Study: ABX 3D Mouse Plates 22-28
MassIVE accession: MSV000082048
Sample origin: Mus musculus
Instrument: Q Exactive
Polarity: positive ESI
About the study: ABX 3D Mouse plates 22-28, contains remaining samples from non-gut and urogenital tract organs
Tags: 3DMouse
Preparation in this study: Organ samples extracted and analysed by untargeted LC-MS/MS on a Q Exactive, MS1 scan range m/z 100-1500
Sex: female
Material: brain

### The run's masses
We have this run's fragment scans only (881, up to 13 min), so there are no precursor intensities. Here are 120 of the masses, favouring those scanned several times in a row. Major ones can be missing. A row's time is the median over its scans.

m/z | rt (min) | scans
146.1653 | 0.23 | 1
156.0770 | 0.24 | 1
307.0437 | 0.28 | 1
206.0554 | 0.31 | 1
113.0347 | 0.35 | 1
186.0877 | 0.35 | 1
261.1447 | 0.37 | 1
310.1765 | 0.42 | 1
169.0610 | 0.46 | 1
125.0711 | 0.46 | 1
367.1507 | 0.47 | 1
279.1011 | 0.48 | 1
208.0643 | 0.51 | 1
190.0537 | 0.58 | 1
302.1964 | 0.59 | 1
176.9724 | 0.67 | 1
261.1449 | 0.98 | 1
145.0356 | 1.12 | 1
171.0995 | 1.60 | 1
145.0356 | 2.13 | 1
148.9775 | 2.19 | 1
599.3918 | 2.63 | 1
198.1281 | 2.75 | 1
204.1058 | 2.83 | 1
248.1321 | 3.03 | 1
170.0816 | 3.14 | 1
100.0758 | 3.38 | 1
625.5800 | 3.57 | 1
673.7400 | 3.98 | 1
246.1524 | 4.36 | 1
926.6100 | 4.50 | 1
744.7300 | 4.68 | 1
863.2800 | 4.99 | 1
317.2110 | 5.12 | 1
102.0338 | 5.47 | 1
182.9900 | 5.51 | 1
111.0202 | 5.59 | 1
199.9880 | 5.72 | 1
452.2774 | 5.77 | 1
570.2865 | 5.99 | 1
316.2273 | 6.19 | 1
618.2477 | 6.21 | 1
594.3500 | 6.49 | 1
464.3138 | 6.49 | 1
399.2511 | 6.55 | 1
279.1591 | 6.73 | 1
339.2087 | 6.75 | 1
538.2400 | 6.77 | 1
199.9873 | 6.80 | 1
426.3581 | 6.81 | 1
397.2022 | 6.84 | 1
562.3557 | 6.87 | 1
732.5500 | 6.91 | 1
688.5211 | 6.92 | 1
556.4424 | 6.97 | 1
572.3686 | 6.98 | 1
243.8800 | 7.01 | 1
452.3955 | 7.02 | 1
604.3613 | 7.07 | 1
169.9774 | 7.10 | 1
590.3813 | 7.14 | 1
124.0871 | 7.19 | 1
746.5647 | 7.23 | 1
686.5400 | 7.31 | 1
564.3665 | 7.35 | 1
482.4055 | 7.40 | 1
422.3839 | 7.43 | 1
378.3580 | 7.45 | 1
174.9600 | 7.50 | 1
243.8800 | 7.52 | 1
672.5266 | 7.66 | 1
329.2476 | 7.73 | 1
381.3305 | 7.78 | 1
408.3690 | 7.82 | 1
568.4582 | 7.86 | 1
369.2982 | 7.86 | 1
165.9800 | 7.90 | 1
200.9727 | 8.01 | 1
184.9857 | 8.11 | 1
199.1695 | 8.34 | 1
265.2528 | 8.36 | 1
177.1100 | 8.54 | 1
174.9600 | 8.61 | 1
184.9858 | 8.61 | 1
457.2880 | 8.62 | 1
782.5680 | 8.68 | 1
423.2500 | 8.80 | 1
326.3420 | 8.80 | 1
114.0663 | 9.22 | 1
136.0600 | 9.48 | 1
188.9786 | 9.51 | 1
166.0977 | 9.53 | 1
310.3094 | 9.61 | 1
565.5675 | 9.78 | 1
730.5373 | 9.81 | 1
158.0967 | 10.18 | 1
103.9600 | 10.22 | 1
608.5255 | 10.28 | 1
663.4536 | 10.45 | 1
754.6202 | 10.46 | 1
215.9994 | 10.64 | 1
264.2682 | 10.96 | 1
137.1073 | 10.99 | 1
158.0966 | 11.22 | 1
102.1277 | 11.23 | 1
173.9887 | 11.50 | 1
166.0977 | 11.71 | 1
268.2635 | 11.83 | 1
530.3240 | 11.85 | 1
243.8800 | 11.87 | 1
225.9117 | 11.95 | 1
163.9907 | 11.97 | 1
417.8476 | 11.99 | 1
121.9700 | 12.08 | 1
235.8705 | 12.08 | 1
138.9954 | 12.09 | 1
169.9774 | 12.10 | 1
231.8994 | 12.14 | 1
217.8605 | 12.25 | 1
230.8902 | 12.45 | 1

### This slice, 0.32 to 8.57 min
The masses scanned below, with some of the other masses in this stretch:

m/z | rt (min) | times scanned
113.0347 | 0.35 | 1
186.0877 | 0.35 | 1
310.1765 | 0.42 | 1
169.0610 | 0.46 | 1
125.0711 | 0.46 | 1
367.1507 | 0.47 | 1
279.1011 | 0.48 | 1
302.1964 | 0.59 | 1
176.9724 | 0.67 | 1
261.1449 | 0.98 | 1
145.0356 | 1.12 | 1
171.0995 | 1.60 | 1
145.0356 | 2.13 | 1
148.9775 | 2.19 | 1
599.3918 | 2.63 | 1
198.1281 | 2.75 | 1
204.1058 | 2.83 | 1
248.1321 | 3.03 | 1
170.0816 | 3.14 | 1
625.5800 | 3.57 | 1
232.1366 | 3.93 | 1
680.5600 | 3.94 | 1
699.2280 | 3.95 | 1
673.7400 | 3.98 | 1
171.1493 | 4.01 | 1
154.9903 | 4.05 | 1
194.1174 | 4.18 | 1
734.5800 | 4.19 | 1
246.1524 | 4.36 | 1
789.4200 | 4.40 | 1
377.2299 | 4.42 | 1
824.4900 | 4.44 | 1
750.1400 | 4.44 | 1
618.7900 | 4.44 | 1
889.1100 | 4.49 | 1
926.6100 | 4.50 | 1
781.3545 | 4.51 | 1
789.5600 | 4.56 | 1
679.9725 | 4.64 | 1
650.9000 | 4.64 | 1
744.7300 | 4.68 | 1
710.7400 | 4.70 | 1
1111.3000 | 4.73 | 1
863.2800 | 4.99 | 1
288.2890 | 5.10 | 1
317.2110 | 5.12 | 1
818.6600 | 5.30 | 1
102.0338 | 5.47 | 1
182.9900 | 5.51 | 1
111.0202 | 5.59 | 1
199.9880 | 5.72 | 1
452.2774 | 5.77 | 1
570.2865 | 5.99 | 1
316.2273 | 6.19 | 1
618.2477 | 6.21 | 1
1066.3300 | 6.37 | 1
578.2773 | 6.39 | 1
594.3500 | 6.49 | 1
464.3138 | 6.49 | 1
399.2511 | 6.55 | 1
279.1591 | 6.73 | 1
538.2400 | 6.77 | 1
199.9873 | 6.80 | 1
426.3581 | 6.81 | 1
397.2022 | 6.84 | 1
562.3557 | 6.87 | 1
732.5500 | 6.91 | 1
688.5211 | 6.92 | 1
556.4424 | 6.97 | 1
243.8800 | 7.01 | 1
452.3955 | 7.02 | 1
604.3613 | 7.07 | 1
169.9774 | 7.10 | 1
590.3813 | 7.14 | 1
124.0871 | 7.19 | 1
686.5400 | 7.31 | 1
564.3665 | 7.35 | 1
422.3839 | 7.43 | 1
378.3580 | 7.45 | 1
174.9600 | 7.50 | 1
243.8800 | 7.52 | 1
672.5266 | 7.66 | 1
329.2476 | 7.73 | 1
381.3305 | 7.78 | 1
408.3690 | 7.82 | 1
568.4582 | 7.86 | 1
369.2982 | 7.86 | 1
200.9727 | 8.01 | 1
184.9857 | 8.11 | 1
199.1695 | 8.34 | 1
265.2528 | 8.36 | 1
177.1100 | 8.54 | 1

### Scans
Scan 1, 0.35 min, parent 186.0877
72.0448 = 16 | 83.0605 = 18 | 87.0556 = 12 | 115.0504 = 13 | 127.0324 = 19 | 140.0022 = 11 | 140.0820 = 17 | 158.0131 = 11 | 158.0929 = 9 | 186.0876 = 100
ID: Composition C7H12N3O3+; not identified further. Possibly formed in the source.
Assigned peaks:
- 72.0448 C3H6NO+ loss of C4H6N2O2
- 83.0605 C4H7N2+ loss of C3H5NO3
- 87.0556 C3H7N2O+ loss of C4H5NO2
- 115.0504 C4H7N2O2+ loss of C3H5NO
- 140.0820 C6H10N3O+ loss of CH2O2
- 158.0929 C6H12N3O2+ loss of CO
- 186.0876 C7H12N3O3+ precursor

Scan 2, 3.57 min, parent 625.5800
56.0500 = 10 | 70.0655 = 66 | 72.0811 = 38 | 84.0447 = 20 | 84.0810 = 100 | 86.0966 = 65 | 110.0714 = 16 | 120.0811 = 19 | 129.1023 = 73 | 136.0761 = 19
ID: Low-mass fragments fit 136.0761 C8H10NO+, 129.1023 C6H13N2O+, 120.0811 C8H10N+, 86.0966 C5H12N+, 84.0810 C5H10N+, 84.0447 C4H6NO+, 72.0811 C4H10N+, 70.0655 C4H8N+, 56.0500 C3H6N+. Possible markers: 136.0761 (tyrosine immonium), 120.0811 (phenylalanine immonium), 86.0966 (leucine or isoleucine immonium). Ranked ion formulas (unconfirmed): C38H78N2O2P+, score 0.89. If right, neutral C38H77N2O2P, [M+H]+. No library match.

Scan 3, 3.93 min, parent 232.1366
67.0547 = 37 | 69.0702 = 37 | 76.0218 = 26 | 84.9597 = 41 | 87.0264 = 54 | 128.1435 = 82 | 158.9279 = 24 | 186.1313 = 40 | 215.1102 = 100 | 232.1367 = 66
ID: Tentatively 2-heptyl-1,3-thiazolidine-4-carboxylic acid, CCCCCCCC1NC(C(=O)O)CS1 (C11H21NO2S, [M+H]+). Class: Carboxylic acids and derivatives.
Assigned peaks:
- 67.0547 C5H7+ loss of C6H15NO2S
- 69.0702 C5H9+ loss of C6H13NO2S
- 76.0218 C2H6NS+ loss of C9H16O2
- 87.0264 C4H7S+ loss of C7H15NO2
- 128.1435 C8H18N+ loss of C3H4O2S
- 186.1313 C10H20NS+ loss of CH2O2
- 215.1102 C11H19O2S+ loss of NH3
- 232.1367 C11H22NO2S+ precursor
Ranked candidates for C11H21NO2S [M+H]+:
- 2-heptyl-1,3-thiazolidine-4-carboxylic acid, CCCCCCCC1NC(C(=O)O)CS1: 0.52
- 2-heptan-3-yl-1,3-thiazolidine-4-carboxylic acid, CCCCC(CC)C1NC(C(=O)O)CS1: 0.06
- not listed: 0.42

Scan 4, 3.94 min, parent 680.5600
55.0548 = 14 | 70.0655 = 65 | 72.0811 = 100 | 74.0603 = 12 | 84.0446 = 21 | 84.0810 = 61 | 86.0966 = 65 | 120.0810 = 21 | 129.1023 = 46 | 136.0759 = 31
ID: Low-mass fragments fit 136.0759 C8H10NO+, 129.1023 C6H13N2O+, 120.0810 C8H10N+, 86.0966 C5H12N+, 84.0810 C5H10N+, 84.0446 C4H6NO+, 74.0603 C3H8NO+, 72.0811 C4H10N+, 70.0655 C4H8N+, 55.0548 C4H7+. Possible markers: 136.0759 (tyrosine immonium), 120.0810 (phenylalanine immonium), 86.0966 (leucine or isoleucine immonium). No formula scored well. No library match.

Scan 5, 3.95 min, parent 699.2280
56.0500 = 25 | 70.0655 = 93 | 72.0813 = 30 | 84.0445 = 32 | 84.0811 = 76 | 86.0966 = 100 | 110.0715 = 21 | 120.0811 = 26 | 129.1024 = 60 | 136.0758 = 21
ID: Low-mass fragments fit 136.0758 C8H10NO+, 129.1024 C6H13N2O+, 120.0811 C8H10N+, 110.0715 C5H8N3+, 86.0966 C5H12N+, 84.0811 C5H10N+, 84.0445 C4H6NO+, 72.0813 C4H10N+, 70.0655 C4H8N+, 56.0500 C3H6N+. Possible markers: 136.0758 (tyrosine immonium), 120.0811 (phenylalanine immonium), 110.0715 (histidine immonium). No formula scored well. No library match.

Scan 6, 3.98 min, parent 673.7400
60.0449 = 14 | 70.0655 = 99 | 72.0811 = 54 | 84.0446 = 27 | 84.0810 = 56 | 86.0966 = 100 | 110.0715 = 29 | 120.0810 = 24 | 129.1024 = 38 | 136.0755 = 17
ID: Low-mass fragments fit 136.0755 C8H10NO+, 129.1024 C6H13N2O+, 120.0810 C8H10N+, 110.0715 C5H8N3+, 86.0966 C5H12N+, 84.0810 C5H10N+, 84.0446 C4H6NO+, 72.0811 C4H10N+, 70.0655 C4H8N+, 60.0449 C2H6NO+. Possible markers: 136.0755 (tyrosine immonium), 120.0810 (phenylalanine immonium), 110.0715 (histidine immonium). No formula scored well. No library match.

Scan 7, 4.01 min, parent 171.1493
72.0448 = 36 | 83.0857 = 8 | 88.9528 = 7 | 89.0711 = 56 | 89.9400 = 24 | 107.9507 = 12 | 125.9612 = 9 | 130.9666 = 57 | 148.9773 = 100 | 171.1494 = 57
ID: Tentative composition C9H19N2O+. Some main peaks are unassigned, so the spectrum may be mixed.

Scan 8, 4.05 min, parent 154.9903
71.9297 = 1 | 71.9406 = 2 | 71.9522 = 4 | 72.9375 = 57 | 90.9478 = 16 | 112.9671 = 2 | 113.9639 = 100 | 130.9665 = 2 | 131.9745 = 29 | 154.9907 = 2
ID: Likely inorganic or metal-containing ion.

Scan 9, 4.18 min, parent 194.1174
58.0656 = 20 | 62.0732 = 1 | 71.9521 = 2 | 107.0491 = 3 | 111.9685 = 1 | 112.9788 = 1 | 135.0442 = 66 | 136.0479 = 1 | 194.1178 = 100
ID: Tentatively (4-carboxyphenyl)methyl-trimethylazanium, C[N+](C)(C)Cc1ccc(C(=O)O)cc1 (C11H16NO2, [M]+).
Assigned peaks:
- 58.0656 C3H8N+ loss of C8H8O2
- 107.0491 C7H7O+ loss of C4H9NO
- 135.0442 C8H7O2+ loss of C3H9N
- 194.1178 C11H16NO2+ precursor
Ranked candidates for C11H16NO2 [M]+:
- (4-carboxyphenyl)methyl-trimethylazanium, C[N+](C)(C)Cc1ccc(C(=O)O)cc1: 0.58
- (3-carboxyphenyl)methyl-trimethylazanium, C[N+](C)(C)Cc1cccc(C(=O)O)c1: 0.06
- not listed: 0.36

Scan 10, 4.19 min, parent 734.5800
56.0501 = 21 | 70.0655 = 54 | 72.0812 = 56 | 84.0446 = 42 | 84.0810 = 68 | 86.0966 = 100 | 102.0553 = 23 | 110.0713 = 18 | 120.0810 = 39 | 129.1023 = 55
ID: Low-mass fragments fit 129.1023 C6H13N2O+, 120.0810 C8H10N+, 110.0713 C5H8N3+, 102.0553 C4H8NO2+, 86.0966 C5H12N+, 84.0810 C5H10N+, 84.0446 C4H6NO+, 72.0812 C4H10N+, 70.0655 C4H8N+, 56.0501 C3H6N+. Possible markers: 120.0810 (phenylalanine immonium), 110.0713 (histidine immonium), 84.0810 (lysine or pipecolate immonium). No formula scored well. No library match.

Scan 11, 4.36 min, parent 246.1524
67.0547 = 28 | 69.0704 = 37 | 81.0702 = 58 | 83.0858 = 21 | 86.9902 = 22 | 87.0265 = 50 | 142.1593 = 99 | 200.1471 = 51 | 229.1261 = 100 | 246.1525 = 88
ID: Likely 2-octyl-1,3-thiazolidine-4-carboxylic acid, CCCCCCCCC1NC(C(=O)O)CS1 (C12H23NO2S, [M+H]+). Class: Carboxylic acids and derivatives.
Assigned peaks:
- 67.0547 C5H7+ loss of C7H17NO2S
- 69.0704 C5H9+ loss of C7H15NO2S
- 81.0702 C6H9+ loss of C6H15NO2S
- 83.0858 C6H11+ loss of C6H13NO2S
- 86.9902 C3H3OS+ loss of C9H21NO
- 87.0265 C4H7S+ loss of C8H17NO2
- 142.1593 C9H20N+ loss of C3H4O2S
- 200.1471 C11H22NS+ loss of CH2O2
- 229.1261 C12H21O2S+ loss of NH3
- 246.1525 C12H24NO2S+ precursor
Ranked candidates for C12H23NO2S [M+H]+:
- 2-octyl-1,3-thiazolidine-4-carboxylic acid, CCCCCCCCC1NC(C(=O)O)CS1: 0.70
- not listed: 0.30

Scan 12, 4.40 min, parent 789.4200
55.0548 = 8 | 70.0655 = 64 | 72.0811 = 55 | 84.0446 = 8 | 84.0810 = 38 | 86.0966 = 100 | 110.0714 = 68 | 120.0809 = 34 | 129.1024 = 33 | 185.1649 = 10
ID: Low-mass fragments fit 129.1024 C6H13N2O+, 120.0809 C8H10N+, 110.0714 C5H8N3+, 86.0966 C5H12N+, 84.0810 C5H10N+, 84.0446 C4H6NO+, 72.0811 C4H10N+, 70.0655 C4H8N+, 55.0548 C4H7+. Possible markers: 120.0809 (phenylalanine immonium), 110.0714 (histidine immonium), 86.0966 (leucine or isoleucine immonium). No formula scored well. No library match.

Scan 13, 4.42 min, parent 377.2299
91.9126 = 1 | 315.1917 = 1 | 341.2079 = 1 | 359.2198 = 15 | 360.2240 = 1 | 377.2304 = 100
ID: Tentatively dinoprost, CCCCCC(O)C=CC1C(O)CC(O)C1CC=CCCCC(=O)O (C20H34O5, [M+Na]+). Class: Fatty Acyls.
Assigned peaks:
- 359.2198 C20H32NaO4+ loss of H2O
- 377.2304 C20H34NaO5+ precursor
Ranked candidates for C20H34O5 [M+Na]+:
- dinoprost, CCCCCC(O)C=CC1C(O)CC(O)C1CC=CCCCC(=O)O: 0.65
- 5-F2c-IsoP, CCCCCC=CCC1C(O)CC(O)C1C=CC(O)CCCC(=O)O: 0.08
- CCC(O)C=CC1C(O)CC(O)C1CC=CCCCCCCC(=O)O: 0.05
- 11-epi-8-F2t-IsoP, CCCCCC1C(O)CC(O)C1C=CC(O)CC=CCCCC(=O)O: 0.05
- CCCCCC=CCC(O)C=CC1C(O)CC(O)C1CCCC(=O)O: 0.04
- not listed: 0.13

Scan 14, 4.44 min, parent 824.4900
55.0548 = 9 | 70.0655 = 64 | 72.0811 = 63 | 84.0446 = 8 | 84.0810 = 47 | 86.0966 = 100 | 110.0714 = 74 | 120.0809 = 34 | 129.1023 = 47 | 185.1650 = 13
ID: Low-mass fragments fit 129.1023 C6H13N2O+, 120.0809 C8H10N+, 110.0714 C5H8N3+, 86.0966 C5H12N+, 84.0810 C5H10N+, 84.0446 C4H6NO+, 72.0811 C4H10N+, 70.0655 C4H8N+, 55.0548 C4H7+. Possible markers: 120.0809 (phenylalanine immonium), 110.0714 (histidine immonium), 86.0966 (leucine or isoleucine immonium). No formula scored well. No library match.

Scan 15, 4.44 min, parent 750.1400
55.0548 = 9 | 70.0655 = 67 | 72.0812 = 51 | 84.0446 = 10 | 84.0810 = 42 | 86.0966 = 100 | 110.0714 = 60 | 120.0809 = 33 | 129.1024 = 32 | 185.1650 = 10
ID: Low-mass fragments fit 129.1024 C6H13N2O+, 120.0809 C8H10N+, 110.0714 C5H8N3+, 86.0966 C5H12N+, 84.0810 C5H10N+, 84.0446 C4H6NO+, 72.0812 C4H10N+, 70.0655 C4H8N+, 55.0548 C4H7+. Possible markers: 120.0809 (phenylalanine immonium), 110.0714 (histidine immonium), 86.0966 (leucine or isoleucine immonium). No formula scored well. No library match.

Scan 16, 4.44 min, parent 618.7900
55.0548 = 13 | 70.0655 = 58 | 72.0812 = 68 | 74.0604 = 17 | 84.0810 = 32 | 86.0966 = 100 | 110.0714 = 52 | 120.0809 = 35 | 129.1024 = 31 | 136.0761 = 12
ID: Low-mass fragments fit 136.0761 C8H10NO+, 129.1024 C6H13N2O+, 120.0809 C8H10N+, 110.0714 C5H8N3+, 86.0966 C5H12N+, 84.0810 C5H10N+, 74.0604 C3H8NO+, 72.0812 C4H10N+, 70.0655 C4H8N+, 55.0548 C4H7+. Possible markers: 120.0809 (phenylalanine immonium), 110.0714 (histidine immonium), 86.0966 (leucine or isoleucine immonium). No formula scored well. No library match.

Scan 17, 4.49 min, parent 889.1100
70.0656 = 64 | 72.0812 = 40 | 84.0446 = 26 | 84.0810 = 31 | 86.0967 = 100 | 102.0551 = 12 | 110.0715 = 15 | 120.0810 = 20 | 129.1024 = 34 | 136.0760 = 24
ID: Low-mass fragments fit 136.0760 C8H10NO+, 129.1024 C6H13N2O+, 120.0810 C8H10N+, 110.0715 C5H8N3+, 102.0551 C4H8NO2+, 86.0967 C5H12N+, 84.0810 C5H10N+, 84.0446 C4H6NO+, 72.0812 C4H10N+, 70.0656 C4H8N+. Possible markers: 136.0760 (tyrosine immonium), 120.0810 (phenylalanine immonium), 86.0967 (leucine or isoleucine immonium). No formula scored well. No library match.

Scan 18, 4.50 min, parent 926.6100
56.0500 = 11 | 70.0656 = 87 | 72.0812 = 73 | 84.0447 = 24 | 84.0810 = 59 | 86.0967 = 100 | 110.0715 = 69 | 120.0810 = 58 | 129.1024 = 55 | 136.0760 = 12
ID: Low-mass fragments fit 136.0760 C8H10NO+, 129.1024 C6H13N2O+, 120.0810 C8H10N+, 110.0715 C5H8N3+, 86.0967 C5H12N+, 84.0810 C5H10N+, 84.0447 C4H6NO+, 72.0812 C4H10N+, 70.0656 C4H8N+, 56.0500 C3H6N+. Possible markers: 120.0810 (phenylalanine immonium), 110.0715 (histidine immonium), 86.0967 (leucine or isoleucine immonium). No formula scored well. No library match.

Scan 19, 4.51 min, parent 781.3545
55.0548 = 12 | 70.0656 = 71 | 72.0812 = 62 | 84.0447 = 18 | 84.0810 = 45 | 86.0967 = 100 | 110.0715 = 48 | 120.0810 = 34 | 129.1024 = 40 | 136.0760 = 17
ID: Low-mass fragments fit 136.0760 C8H10NO+, 129.1024 C6H13N2O+, 120.0810 C8H10N+, 110.0715 C5H8N3+, 86.0967 C5H12N+, 84.0810 C5H10N+, 84.0447 C4H6NO+, 72.0812 C4H10N+, 70.0656 C4H8N+, 55.0548 C4H7+. Possible markers: 136.0760 (tyrosine immonium), 120.0810 (phenylalanine immonium), 110.0715 (histidine immonium). No formula scored well. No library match.

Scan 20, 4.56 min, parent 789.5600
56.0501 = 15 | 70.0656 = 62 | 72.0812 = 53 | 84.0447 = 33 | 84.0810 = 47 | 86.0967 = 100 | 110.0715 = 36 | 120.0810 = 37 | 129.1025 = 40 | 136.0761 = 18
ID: Low-mass fragments fit 136.0761 C8H10NO+, 129.1025 C6H13N2O+, 120.0810 C8H10N+, 110.0715 C5H8N3+, 86.0967 C5H12N+, 84.0810 C5H10N+, 84.0447 C4H6NO+, 72.0812 C4H10N+, 70.0656 C4H8N+, 56.0501 C3H6N+. Possible markers: 136.0761 (tyrosine immonium), 120.0810 (phenylalanine immonium), 110.0715 (histidine immonium). No formula scored well. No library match.

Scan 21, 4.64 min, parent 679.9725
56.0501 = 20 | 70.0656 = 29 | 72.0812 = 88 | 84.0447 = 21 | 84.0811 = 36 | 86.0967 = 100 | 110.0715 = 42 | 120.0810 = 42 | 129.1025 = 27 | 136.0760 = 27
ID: Low-mass fragments fit 136.0760 C8H10NO+, 129.1025 C6H13N2O+, 120.0810 C8H10N+, 110.0715 C5H8N3+, 86.0967 C5H12N+, 84.0811 C5H10N+, 84.0447 C4H6NO+, 72.0812 C4H10N+, 70.0656 C4H8N+, 56.0501 C3H6N+. Possible markers: 136.0760 (tyrosine immonium), 120.0810 (phenylalanine immonium), 110.0715 (histidine immonium). No formula scored well. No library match.

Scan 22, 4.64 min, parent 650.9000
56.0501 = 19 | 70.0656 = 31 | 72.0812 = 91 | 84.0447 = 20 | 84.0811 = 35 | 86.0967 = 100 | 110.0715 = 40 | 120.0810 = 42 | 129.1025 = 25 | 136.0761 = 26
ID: Low-mass fragments fit 136.0761 C8H10NO+, 129.1025 C6H13N2O+, 120.0810 C8H10N+, 110.0715 C5H8N3+, 86.0967 C5H12N+, 84.0811 C5H10N+, 84.0447 C4H6NO+, 72.0812 C4H10N+, 70.0656 C4H8N+, 56.0501 C3H6N+. Possible markers: 136.0761 (tyrosine immonium), 120.0810 (phenylalanine immonium), 110.0715 (histidine immonium). No formula scored well. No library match.

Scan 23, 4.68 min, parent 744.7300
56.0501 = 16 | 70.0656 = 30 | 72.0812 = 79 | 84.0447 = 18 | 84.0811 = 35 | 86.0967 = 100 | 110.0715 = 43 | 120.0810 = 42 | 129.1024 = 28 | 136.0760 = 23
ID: Low-mass fragments fit 136.0760 C8H10NO+, 129.1024 C6H13N2O+, 120.0810 C8H10N+, 110.0715 C5H8N3+, 86.0967 C5H12N+, 84.0811 C5H10N+, 84.0447 C4H6NO+, 72.0812 C4H10N+, 70.0656 C4H8N+, 56.0501 C3H6N+. Possible markers: 136.0760 (tyrosine immonium), 120.0810 (phenylalanine immonium), 110.0715 (histidine immonium). No formula scored well. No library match.

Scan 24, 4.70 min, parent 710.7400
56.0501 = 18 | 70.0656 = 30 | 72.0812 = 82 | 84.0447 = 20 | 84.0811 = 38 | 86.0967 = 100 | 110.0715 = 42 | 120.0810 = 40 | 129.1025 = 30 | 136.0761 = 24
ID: Low-mass fragments fit 136.0761 C8H10NO+, 129.1025 C6H13N2O+, 120.0810 C8H10N+, 110.0715 C5H8N3+, 86.0967 C5H12N+, 84.0811 C5H10N+, 84.0447 C4H6NO+, 72.0812 C4H10N+, 70.0656 C4H8N+, 56.0501 C3H6N+. Possible markers: 136.0761 (tyrosine immonium), 120.0810 (phenylalanine immonium), 110.0715 (histidine immonium). No formula scored well. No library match.

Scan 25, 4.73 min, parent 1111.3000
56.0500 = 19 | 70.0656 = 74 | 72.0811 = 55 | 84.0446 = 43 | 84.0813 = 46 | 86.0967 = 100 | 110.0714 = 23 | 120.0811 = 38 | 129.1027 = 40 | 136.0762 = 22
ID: Low-mass fragments fit 136.0762 C8H10NO+, 129.1027 C6H13N2O+, 120.0811 C8H10N+, 110.0714 C5H8N3+, 86.0967 C5H12N+, 84.0813 C5H10N+, 84.0446 C4H6NO+, 72.0811 C4H10N+, 70.0656 C4H8N+, 56.0500 C3H6N+. Possible markers: 136.0762 (tyrosine immonium), 120.0811 (phenylalanine immonium), 110.0714 (histidine immonium). No formula scored well. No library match.

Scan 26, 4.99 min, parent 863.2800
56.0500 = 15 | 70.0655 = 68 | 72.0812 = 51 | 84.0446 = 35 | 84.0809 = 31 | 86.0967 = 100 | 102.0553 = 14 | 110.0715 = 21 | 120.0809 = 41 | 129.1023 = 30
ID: Low-mass fragments fit 129.1023 C6H13N2O+, 120.0809 C8H10N+, 110.0715 C5H8N3+, 102.0553 C4H8NO2+, 86.0967 C5H12N+, 84.0809 C5H10N+, 84.0446 C4H6NO+, 72.0812 C4H10N+, 70.0655 C4H8N+, 56.0500 C3H6N+. Possible markers: 120.0809 (phenylalanine immonium), 110.0715 (histidine immonium), 86.0967 (leucine or isoleucine immonium). No formula scored well. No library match.

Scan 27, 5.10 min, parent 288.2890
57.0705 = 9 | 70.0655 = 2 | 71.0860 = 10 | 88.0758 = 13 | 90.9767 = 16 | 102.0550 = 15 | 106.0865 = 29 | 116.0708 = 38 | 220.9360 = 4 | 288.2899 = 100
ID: Composition C17H38NO2+; not identified further.

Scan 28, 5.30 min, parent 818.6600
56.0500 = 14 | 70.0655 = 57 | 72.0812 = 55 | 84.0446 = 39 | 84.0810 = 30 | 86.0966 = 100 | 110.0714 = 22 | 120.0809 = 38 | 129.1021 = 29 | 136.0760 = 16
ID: Low-mass fragments fit 136.0760 C8H10NO+, 129.1021 C6H13N2O+, 120.0809 C8H10N+, 110.0714 C5H8N3+, 86.0966 C5H12N+, 84.0810 C5H10N+, 84.0446 C4H6NO+, 72.0812 C4H10N+, 70.0655 C4H8N+, 56.0500 C3H6N+. Possible markers: 136.0760 (tyrosine immonium), 120.0809 (phenylalanine immonium), 110.0714 (histidine immonium). No formula scored well. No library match.

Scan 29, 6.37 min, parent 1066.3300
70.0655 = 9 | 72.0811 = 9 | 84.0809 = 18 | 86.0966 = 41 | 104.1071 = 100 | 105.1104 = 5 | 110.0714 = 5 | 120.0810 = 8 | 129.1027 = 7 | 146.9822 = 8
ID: Low-mass fragments fit 129.1027 C6H13N2O+, 120.0810 C8H10N+, 104.1071 C5H14NO+, 86.0966 C5H12N+, 84.0809 C5H10N+, 72.0811 C4H10N+, 70.0655 C4H8N+. Possible markers: 104.1071 (choline), 86.0966 (leucine or isoleucine immonium), 84.0809 (lysine or pipecolate immonium). No formula scored well. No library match.

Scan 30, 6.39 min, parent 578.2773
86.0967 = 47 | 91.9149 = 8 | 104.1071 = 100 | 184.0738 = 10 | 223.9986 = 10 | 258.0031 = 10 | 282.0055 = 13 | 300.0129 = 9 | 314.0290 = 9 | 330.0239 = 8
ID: Low-mass fragments fit 104.1071 C5H14NO+, 86.0967 C5H12N+. Possible markers: 104.1071 (choline). No formula scored well. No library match.

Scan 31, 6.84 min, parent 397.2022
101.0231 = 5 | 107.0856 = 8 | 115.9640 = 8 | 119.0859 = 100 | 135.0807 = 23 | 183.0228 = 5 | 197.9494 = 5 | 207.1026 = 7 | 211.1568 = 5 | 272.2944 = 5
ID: Ion C24H29O5+, likely [M+H]+ of C24H28O5; structure open.
Assigned peaks:
- 101.0231 C4H5O3+
- 107.0856 C8H11+
- 119.0859 C9H11+
- 135.0807 C9H11O+
- 207.1026 C12H15O3+ loss of C12H14O2

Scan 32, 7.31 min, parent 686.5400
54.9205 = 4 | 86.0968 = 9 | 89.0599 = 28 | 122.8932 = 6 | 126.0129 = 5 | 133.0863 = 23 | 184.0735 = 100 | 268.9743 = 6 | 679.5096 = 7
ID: Low-mass fragments fit 133.0863 C6H13O3+, 89.0599 C4H9O2+, 86.0968 C5H12N+. Possible markers: 133.0863 (polyethylene glycol unit), 89.0599 (polyethylene glycol unit). No formula scored well. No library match.

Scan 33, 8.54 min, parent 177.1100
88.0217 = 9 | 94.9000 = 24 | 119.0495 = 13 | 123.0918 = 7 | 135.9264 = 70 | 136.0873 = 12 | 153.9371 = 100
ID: Low-mass fragments fit 123.0918 C7H11N2+. No formula scored well. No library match.

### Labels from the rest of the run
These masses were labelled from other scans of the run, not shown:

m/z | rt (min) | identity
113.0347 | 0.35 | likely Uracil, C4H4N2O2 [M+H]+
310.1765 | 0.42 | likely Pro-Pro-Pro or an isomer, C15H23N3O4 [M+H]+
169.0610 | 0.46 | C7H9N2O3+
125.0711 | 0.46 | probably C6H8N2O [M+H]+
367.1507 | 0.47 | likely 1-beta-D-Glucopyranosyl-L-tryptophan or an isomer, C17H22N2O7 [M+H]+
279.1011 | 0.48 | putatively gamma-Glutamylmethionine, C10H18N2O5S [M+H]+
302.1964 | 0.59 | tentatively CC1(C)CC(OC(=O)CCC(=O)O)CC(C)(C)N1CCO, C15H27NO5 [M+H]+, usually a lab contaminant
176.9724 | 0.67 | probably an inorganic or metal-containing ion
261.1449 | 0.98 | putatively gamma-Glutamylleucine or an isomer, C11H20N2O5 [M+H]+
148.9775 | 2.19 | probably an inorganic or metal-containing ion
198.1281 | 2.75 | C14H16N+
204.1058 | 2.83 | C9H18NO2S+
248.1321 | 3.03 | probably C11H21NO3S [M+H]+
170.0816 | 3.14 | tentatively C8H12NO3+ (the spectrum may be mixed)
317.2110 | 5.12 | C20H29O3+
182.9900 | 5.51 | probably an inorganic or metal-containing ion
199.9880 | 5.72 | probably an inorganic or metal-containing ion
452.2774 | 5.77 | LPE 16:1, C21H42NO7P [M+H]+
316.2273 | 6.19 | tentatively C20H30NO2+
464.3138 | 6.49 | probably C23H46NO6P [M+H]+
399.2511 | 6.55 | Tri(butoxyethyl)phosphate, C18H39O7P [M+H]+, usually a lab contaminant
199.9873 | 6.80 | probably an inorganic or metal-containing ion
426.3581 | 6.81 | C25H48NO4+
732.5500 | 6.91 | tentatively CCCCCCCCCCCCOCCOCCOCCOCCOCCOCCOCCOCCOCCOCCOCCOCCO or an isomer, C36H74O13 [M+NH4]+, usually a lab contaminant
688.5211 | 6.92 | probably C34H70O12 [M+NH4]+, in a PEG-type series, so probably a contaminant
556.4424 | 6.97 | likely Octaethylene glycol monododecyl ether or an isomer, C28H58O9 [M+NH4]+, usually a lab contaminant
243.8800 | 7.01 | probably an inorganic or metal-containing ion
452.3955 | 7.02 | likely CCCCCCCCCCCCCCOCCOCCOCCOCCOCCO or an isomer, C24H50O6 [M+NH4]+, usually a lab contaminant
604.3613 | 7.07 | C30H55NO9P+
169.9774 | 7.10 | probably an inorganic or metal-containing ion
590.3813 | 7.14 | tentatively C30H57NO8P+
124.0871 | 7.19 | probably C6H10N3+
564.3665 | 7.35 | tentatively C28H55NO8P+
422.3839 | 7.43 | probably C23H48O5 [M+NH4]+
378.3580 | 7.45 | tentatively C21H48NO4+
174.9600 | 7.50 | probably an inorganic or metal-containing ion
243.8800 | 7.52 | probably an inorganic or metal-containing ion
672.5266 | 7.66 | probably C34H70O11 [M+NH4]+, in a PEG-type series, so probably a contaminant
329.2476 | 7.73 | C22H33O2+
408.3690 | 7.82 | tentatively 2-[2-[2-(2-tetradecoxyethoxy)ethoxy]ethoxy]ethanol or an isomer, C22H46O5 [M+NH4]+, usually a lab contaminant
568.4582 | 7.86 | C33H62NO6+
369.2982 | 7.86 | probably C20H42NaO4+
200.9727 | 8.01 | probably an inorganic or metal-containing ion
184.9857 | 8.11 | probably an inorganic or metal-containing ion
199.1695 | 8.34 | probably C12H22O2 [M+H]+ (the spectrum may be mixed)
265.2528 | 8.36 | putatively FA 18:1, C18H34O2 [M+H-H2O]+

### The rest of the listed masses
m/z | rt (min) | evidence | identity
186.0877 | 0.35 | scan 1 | probably C7H12N3O3+
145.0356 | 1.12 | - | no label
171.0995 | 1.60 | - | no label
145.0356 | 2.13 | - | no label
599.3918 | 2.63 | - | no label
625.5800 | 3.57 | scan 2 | no label
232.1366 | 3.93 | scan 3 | tentatively 2-heptyl-1,3-thiazolidine-4-carboxylic acid, C11H21NO2S [M+H]+
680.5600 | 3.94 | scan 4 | no label
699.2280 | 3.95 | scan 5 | no label
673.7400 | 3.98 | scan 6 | no label
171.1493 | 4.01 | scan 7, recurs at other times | tentatively C9H19N2O+ (the spectrum may be mixed) (perhaps background, or a peak's tail)
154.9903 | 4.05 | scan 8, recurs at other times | probably an inorganic or metal-containing ion (perhaps background, or a peak's tail)
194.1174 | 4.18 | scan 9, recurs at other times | tentatively (4-carboxyphenyl)methyl-trimethylazanium, C11H16NO2 [M]+, usually a lab contaminant (perhaps background, or a peak's tail)
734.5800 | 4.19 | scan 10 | no label
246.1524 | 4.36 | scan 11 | likely 2-octyl-1,3-thiazolidine-4-carboxylic acid, C12H23NO2S [M+H]+
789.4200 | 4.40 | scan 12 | no label
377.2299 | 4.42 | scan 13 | tentatively dinoprost, C20H34O5 [M+Na]+
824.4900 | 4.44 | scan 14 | no label
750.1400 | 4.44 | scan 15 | no label
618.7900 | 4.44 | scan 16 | no label
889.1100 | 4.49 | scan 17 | no label
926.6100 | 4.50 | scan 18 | no label
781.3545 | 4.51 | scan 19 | no label
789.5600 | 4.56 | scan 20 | no label
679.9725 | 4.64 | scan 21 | no label
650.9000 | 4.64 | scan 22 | no label
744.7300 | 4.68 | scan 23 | no label
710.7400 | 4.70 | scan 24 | no label
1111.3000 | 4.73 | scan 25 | no label
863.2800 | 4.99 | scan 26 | no label
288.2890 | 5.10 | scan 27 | probably C17H38NO2+
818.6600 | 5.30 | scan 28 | no label
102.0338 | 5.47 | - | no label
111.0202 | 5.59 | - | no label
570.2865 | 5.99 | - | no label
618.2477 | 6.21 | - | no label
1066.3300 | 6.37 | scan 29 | no label
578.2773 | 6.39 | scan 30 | no label
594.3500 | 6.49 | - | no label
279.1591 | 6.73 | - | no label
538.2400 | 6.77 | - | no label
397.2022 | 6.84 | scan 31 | probably C24H28O5 [M+H]+
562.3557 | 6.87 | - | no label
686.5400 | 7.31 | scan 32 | no label
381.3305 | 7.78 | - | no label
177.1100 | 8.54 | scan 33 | no label